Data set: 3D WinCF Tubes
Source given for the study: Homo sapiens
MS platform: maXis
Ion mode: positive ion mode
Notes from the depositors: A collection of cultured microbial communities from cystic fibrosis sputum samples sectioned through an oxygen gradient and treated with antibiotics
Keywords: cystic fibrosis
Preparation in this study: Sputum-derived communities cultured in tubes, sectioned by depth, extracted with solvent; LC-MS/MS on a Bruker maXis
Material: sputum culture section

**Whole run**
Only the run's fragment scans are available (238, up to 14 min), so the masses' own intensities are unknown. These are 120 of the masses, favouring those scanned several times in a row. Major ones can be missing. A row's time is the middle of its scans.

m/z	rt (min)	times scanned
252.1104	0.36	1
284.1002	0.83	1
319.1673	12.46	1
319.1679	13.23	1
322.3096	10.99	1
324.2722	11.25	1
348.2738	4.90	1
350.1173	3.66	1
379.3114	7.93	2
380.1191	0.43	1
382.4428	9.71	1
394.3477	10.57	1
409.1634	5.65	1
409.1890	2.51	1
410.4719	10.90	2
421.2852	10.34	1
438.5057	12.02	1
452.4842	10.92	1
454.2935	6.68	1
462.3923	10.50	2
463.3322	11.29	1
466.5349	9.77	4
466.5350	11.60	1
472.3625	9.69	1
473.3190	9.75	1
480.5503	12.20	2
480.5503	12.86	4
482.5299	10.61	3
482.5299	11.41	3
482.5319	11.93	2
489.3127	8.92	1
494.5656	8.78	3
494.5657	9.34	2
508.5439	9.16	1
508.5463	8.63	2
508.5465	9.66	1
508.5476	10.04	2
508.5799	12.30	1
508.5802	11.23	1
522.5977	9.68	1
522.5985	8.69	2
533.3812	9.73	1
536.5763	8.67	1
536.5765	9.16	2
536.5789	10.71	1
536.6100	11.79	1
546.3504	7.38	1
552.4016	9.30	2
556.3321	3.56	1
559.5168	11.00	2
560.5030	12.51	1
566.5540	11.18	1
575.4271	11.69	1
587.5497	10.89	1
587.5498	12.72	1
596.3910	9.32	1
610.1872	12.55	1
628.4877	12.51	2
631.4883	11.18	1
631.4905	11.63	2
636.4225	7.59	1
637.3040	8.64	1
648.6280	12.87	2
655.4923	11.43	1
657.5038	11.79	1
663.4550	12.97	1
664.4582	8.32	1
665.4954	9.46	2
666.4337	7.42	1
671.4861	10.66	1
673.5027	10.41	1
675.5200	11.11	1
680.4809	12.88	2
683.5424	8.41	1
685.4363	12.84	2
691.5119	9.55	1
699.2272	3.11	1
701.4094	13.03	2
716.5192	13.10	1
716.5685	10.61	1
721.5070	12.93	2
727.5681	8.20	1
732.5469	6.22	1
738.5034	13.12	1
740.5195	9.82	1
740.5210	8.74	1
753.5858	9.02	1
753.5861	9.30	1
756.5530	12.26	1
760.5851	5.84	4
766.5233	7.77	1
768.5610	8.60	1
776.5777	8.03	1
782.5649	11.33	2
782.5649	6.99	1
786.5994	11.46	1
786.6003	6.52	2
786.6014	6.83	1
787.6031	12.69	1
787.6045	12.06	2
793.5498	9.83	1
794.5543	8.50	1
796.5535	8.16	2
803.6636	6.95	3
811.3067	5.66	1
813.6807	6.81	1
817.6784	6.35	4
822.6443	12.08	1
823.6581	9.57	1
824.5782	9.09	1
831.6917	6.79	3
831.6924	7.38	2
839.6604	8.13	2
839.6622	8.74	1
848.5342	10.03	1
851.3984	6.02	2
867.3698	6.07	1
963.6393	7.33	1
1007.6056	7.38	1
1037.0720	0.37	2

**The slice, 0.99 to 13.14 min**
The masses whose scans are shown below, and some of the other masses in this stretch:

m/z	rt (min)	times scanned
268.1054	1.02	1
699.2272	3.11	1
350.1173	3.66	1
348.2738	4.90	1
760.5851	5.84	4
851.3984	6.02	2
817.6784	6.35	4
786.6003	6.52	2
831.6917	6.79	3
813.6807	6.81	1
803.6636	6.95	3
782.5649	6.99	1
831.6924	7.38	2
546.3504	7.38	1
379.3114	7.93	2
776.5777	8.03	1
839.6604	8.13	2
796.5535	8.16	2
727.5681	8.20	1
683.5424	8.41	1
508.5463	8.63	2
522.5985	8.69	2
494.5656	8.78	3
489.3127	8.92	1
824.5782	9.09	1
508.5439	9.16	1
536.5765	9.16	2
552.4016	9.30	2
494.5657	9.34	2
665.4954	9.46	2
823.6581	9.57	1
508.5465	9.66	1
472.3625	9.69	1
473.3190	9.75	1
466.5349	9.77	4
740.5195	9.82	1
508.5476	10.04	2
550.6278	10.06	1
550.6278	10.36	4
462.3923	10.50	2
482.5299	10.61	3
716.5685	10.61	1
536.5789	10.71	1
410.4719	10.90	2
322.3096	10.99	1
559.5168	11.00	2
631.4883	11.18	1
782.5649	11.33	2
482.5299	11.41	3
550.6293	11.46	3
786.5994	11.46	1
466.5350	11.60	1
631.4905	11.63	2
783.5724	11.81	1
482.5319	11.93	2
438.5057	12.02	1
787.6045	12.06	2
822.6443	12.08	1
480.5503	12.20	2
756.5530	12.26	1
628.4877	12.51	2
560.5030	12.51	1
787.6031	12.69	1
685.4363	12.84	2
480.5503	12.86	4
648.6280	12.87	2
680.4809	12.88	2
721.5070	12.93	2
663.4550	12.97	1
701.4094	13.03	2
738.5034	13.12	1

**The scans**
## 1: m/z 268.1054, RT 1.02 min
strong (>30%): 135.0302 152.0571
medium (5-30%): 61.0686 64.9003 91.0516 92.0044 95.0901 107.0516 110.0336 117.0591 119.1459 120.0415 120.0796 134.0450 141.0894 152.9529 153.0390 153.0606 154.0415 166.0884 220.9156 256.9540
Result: Likely formula C10H13N5O4 ([M+H]+, ion C10H14N5O4+).
Chance of each structure for C10H13N5O4 [M+H]+: 13% Nc1nc(=O)c2ncn(C3OC(CO)CC3O)c2[nH]1 | 5% Oxetanocin G, N=c1nc(O)c2ncn(C3OC(CO)C3CO)c2[nH]1 | 3% 2'-Deoxyguanosine, N=c1nc(O)c2ncn(C3CC(O)C(CO)O3)c2[nH]1 | 79% not listed
Peaks: 110.0336 C4H4N3O+ | 120.0796 C8H10N+ | 135.0302 C5H3N4O+ | 152.0571 C5H6N5O+ | 153.0390 C5H5N4O2+

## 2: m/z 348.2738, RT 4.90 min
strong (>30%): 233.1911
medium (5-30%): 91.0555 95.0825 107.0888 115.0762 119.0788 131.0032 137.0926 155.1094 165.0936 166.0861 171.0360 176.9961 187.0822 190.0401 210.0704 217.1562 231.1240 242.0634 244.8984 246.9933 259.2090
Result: By mass alone: 115.0762 C6H11O2+. Ranked ion formulas (unconfirmed): C18H38NO5+ 0.15.

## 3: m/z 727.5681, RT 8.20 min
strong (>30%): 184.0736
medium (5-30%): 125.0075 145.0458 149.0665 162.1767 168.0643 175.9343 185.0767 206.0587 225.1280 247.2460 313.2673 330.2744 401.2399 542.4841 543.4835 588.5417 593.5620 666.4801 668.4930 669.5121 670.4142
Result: A weak lead: SM 36:3;O2, C41H79N2O6P, [M+H]+. This scan alone may not settle the call.
Peaks: 168.0643 C8H10NO3+ | 225.1280 C16H17O+ | 593.5620 C37H73N2O3+

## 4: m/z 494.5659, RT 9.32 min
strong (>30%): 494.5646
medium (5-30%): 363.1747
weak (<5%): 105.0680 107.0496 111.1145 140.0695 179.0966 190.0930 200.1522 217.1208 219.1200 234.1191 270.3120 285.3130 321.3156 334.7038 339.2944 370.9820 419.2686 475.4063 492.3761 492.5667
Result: Tentative composition C34H72N+.

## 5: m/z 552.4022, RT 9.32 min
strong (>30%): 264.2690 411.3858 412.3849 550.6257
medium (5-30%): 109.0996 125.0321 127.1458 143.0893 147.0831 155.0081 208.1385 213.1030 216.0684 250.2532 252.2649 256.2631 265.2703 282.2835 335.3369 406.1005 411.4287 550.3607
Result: Tentative composition C28H59NO7P+.

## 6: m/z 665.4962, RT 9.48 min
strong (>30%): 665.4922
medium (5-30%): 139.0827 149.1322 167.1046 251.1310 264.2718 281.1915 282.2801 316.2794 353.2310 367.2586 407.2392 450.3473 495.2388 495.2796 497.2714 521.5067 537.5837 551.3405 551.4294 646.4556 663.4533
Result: Tentative composition C35H71NO8P+. The selected precursor is its M+1 isotope peak.

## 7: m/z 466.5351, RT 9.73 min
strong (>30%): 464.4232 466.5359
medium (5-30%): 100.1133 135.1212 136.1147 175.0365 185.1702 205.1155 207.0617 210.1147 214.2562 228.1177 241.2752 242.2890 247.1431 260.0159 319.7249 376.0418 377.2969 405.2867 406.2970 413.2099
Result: Tentative composition C32H68N+.

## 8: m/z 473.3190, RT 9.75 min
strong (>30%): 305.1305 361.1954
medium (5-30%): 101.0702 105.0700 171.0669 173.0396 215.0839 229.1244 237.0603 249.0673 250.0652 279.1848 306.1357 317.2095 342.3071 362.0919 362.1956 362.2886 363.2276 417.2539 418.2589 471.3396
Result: Composition C29H46O3P+; not identified further. This scan alone may not settle the call.

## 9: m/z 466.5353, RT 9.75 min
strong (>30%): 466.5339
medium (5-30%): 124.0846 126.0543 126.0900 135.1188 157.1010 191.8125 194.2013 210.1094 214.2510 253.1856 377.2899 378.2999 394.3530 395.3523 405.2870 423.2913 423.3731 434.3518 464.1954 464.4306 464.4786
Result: Tentative composition C32H68N+. This scan alone may not settle the call.

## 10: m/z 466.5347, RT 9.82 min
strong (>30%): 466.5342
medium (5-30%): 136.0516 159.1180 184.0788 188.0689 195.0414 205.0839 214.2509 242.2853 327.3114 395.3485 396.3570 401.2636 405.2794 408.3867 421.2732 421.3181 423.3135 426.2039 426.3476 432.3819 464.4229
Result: Tentative composition C32H68N+.

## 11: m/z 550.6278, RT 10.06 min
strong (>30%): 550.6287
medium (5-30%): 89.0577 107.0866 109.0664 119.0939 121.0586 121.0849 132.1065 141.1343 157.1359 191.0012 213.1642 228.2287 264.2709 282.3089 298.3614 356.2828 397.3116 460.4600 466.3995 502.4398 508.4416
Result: Tentative composition C38H80N+.

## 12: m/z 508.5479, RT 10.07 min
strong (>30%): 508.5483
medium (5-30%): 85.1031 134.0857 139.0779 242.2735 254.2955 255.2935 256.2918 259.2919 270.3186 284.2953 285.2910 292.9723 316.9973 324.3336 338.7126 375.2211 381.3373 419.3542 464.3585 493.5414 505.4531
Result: Tentative composition C34H70NO+. This scan alone may not settle the call.

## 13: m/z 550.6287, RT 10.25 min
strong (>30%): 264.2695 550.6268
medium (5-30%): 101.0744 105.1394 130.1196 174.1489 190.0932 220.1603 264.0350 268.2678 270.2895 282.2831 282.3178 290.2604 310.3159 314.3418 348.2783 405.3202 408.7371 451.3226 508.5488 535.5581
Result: Tentative composition C38H80N+. Much of the strong signal is not assigned to this ion.

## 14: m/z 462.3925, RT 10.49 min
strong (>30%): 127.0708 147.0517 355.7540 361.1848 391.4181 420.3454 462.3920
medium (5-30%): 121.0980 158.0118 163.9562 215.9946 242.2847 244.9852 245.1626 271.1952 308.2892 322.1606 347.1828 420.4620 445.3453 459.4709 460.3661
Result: Tentative composition C27H53NNaO3+. This ion alone may not settle the call. Much of the strong signal is not assigned to this ion.

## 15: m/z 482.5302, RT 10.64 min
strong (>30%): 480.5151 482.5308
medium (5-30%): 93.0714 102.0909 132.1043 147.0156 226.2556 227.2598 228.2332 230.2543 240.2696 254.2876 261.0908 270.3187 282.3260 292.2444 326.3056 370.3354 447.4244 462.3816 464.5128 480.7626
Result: Composition C32H68NO+; not identified further. This scan alone may not settle the call.

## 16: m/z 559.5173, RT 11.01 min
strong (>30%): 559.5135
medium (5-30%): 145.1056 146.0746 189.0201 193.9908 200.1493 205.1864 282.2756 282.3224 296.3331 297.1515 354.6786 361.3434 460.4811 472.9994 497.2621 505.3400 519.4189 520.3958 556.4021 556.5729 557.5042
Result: Tentative composition C34H68N2NaO2+. This ion alone may not settle the call.

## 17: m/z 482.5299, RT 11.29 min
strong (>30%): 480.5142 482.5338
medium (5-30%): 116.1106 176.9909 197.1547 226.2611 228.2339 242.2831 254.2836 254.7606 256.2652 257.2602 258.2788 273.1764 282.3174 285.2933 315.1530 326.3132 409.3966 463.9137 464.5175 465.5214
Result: Mass differences fit H2O to 464.5175. Ranked ion formulas (unconfirmed): C32H68NO+ 0.71. If right, neutral C32H67NO, [M+H]+. Under C32H68NO+: fragments: 464.5175 C32H66N+, 258.2788 C16H36NO+, 254.2836 C17H36N+, 242.2831 C16H36N+.

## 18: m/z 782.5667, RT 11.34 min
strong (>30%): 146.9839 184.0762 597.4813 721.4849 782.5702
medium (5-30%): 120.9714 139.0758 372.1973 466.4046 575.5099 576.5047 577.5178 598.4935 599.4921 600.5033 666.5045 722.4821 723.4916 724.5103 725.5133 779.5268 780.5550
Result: Likely formula C44H80NO8P ([M+H]+, ion C44H81NO8P+).
Peaks: 139.0758 C8H11O2+ | 146.9839 C4H4O4P+ | 466.4046 C32H52NO+ | 576.5047 C33H71NO4P+ | 577.5178 C37H69O4+ | 723.4916 C41H72O8P+ | 725.5133 C41H74O8P+ | 782.5702 C44H81NO8P+ precursor

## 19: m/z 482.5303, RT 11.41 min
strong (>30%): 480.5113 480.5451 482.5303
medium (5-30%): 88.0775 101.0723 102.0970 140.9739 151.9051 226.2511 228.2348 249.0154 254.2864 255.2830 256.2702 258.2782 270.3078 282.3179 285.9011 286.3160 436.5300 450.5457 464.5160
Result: Composition C32H68NO+; not identified further. This scan alone may not settle the call.

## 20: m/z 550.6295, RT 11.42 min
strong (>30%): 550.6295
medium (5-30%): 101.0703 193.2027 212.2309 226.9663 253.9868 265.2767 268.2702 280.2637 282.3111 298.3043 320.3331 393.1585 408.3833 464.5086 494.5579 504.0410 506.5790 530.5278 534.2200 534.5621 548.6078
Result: Tentative composition C38H80N+. Much of the strong signal is not assigned to this ion.

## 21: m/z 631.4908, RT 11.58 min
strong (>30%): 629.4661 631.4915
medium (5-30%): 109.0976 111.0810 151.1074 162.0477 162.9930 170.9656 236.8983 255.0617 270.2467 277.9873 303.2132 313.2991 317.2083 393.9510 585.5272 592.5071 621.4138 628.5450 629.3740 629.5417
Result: Tentative composition C39H67O6+. This scan alone may not settle the call. Much of the strong signal is not assigned to this ion.

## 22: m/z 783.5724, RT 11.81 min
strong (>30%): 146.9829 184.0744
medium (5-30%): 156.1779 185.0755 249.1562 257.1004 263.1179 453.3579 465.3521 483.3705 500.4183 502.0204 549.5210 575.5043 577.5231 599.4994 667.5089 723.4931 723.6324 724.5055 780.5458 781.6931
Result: A weak lead: PC 36:4, C44H80NO8P, [M+H]+. The selected precursor is its M+1 isotope peak.

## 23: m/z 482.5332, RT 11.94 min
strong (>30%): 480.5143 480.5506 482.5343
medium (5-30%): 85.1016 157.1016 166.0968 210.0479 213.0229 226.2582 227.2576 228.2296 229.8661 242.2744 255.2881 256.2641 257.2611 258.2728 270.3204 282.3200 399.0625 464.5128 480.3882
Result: By mass alone: 157.1016 C12H13+, 85.1016 C6H13+.

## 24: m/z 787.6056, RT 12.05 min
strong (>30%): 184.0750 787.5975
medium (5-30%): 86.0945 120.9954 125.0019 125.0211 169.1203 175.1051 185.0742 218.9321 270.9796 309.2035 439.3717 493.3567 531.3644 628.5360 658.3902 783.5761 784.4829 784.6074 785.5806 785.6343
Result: Tentative composition C44H85NO8P+. The selected precursor is its M+1 isotope peak.

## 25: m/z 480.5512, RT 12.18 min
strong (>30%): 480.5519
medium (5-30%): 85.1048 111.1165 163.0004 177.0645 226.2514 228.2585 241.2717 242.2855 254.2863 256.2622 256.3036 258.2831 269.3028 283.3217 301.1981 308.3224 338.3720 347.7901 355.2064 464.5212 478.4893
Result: Tentative composition C33H70N+.

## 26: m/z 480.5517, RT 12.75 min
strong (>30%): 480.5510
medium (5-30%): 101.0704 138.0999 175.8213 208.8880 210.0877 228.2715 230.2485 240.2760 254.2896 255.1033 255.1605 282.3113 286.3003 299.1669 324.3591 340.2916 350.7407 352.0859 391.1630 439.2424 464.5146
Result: Tentative composition C33H70N+. This scan alone may not settle the call.

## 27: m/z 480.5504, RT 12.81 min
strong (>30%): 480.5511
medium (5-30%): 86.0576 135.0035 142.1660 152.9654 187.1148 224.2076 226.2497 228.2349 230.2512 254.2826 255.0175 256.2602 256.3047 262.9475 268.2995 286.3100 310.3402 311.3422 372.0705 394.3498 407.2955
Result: Tentative composition C33H70N+.

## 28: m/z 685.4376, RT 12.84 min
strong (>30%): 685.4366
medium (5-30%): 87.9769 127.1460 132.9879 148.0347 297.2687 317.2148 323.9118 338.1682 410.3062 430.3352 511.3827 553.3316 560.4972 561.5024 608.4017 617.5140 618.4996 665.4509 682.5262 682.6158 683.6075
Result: Composition C42H63NaO4P+; not identified further. This ion alone may not settle the call.

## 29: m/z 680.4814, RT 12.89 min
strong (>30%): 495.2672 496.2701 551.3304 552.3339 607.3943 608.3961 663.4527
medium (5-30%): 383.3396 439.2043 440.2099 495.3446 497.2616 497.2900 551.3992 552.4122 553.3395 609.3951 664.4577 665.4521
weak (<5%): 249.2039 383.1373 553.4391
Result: [M+NH4]+ of C42H63O4P, probably Tris(2,4-di-tert-butylphenyl)phosphate, CC(C)(C)c1ccc(OP(=O)(Oc2ccc(C(C)(C)C)cc2C(C)(C)C)Oc2ccc(C(C)(C)C)cc2C(C)(C)C)c(C(C)(C)C)c1. This scan alone may not settle the call.
Chance of each structure for C42H63O4P [M+NH4]+: 74% Tris(2,4-di-tert-butylphenyl)phosphate, CC(C)(C)c1ccc(OP(=O)(Oc2ccc(C(C)(C)C)cc2C(C)(C)C)Oc2ccc(C(C)(C)C)cc2C(C)(C)C)c(C(C)(C)C)c1 | 26% not listed
Peaks: 383.1373 C22H24O4P+ | 439.2043 C26H32O4P+ | 495.2672 C30H40O4P+ | 551.3304 C34H48O4P+ | 552.4122 C32H59NO4P+ | 607.3943 C38H56O4P+ | 663.4527 C42H64O4P+

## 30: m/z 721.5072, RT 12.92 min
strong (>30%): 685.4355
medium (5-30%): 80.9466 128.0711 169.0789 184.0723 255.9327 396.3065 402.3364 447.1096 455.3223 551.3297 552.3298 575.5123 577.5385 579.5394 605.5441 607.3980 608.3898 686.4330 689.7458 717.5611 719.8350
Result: By mass alone: 128.0711 C6H10NO2+.

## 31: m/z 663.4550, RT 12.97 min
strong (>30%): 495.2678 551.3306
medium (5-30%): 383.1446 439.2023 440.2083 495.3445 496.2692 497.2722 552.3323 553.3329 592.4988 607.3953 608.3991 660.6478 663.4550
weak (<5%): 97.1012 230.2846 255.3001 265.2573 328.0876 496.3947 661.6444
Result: Elutes with scan 29, and together they fit one molecule, C42H63O4P, as [M+NH4]+ there and [M+H]+ here. Tentative: Tris(2,4-di-tert-butylphenyl)phosphate (C42H63O4P, [M+H]+), CC(C)(C)c1ccc(OP(=O)(Oc2ccc(C(C)(C)C)cc2C(C)(C)C)Oc2ccc(C(C)(C)C)cc2C(C)(C)C)c(C(C)(C)C)c1, or a close isomer.
Peaks: 439.2023 C26H32O4P+ | 495.2678 C30H40O4P+ | 551.3306 C34H48O4P+ | 663.4550 C42H64O4P+ precursor

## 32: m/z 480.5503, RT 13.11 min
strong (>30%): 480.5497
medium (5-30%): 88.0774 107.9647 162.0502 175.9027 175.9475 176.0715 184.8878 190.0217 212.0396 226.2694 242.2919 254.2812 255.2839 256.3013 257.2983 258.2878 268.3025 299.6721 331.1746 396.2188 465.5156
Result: Tentative composition C33H70N+. Much of the strong signal is not assigned to this ion.

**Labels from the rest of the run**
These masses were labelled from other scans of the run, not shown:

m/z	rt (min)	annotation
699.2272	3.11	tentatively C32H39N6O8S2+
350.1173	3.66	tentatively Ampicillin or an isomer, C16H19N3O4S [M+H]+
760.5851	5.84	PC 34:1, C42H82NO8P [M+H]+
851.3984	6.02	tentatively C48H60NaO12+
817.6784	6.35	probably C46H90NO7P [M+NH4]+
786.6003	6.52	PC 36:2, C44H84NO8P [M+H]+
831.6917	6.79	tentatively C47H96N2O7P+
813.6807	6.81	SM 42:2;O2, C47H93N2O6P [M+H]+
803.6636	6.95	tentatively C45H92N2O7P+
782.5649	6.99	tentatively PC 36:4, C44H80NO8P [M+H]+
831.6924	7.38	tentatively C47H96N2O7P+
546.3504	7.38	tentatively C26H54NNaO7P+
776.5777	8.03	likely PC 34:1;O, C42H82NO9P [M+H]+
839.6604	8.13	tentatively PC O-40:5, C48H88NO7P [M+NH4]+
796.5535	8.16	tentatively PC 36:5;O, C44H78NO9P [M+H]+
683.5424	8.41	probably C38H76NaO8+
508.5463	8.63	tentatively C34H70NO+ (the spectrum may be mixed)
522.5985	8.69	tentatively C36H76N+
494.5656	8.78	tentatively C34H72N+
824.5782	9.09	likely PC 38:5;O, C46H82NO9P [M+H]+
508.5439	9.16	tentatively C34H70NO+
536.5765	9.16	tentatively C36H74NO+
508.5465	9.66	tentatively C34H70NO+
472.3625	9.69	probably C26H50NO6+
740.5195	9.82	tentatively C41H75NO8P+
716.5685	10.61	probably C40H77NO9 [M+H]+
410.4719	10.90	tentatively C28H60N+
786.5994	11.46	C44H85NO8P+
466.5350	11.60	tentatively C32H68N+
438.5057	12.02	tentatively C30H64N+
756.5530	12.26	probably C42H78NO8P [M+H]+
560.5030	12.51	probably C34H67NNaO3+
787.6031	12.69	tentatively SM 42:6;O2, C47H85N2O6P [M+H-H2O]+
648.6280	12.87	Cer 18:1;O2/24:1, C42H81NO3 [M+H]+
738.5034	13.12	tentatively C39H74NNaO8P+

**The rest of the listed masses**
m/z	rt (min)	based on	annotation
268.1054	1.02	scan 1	probably C10H13N5O4 [M+H]+
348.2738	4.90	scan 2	not assigned
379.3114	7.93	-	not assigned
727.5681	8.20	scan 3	tentatively SM 36:3;O2, C41H79N2O6P [M+H]+
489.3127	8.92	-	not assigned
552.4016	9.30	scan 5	tentatively C28H59NO7P+
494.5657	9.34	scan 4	tentatively C34H72N+
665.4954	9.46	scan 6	perhaps an isotope peak of C35H71NO8P+
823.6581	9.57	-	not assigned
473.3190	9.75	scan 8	probably C29H46O3P+
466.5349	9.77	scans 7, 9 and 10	tentatively C32H68N+
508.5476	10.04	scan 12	tentatively C34H70NO+
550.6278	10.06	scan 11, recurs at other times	tentatively C38H80N+ (perhaps background, or a peak's tail)
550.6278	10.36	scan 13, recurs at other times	tentatively C38H80N+ (the spectrum may be mixed) (perhaps background, or a peak's tail)
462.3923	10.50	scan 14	tentatively C27H53NNaO3+ (the spectrum may be mixed)
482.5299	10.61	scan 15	probably C32H68NO+
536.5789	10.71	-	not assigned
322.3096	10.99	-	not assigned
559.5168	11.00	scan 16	tentatively C34H68N2NaO2+
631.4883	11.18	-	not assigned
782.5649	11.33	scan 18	probably C44H80NO8P [M+H]+
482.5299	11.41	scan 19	probably C32H68NO+
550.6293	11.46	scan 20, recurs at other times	tentatively C38H80N+ (the spectrum may be mixed) (perhaps background, or a peak's tail)
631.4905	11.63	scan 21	tentatively C39H67O6+ (the spectrum may be mixed)
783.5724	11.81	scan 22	perhaps an isotope peak of C44H81NO8P+
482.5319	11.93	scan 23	not assigned
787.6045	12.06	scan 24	perhaps an isotope peak of C44H85NO8P+
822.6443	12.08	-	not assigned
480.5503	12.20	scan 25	tentatively C33H70N+
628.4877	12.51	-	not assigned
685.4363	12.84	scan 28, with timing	probably [M+Na]+ of the molecule that gives 680.4809 (likely Tris(2,4-di-tert-butylphenyl)phosphate), usually a lab contaminant
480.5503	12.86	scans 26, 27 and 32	tentatively C33H70N+
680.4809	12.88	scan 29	likely Tris(2,4-di-tert-butylphenyl)phosphate, C42H63O4P [M+NH4]+, usually a lab contaminant
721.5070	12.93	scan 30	not assigned
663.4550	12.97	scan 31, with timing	probably [M+H]+ of the molecule that gives 680.4809 (likely Tris(2,4-di-tert-butylphenyl)phosphate), usually a lab contaminant
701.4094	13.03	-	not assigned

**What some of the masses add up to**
- At 12.88 min, 3 masses probably come from one molecule, likely Tris(2,4-di-tert-butylphenyl)phosphate (C42H63O4P), usually a lab contaminant: 680.4809 [M+NH4]+, 663.4550 [M+H]+ and 685.4363 [M+Na]+.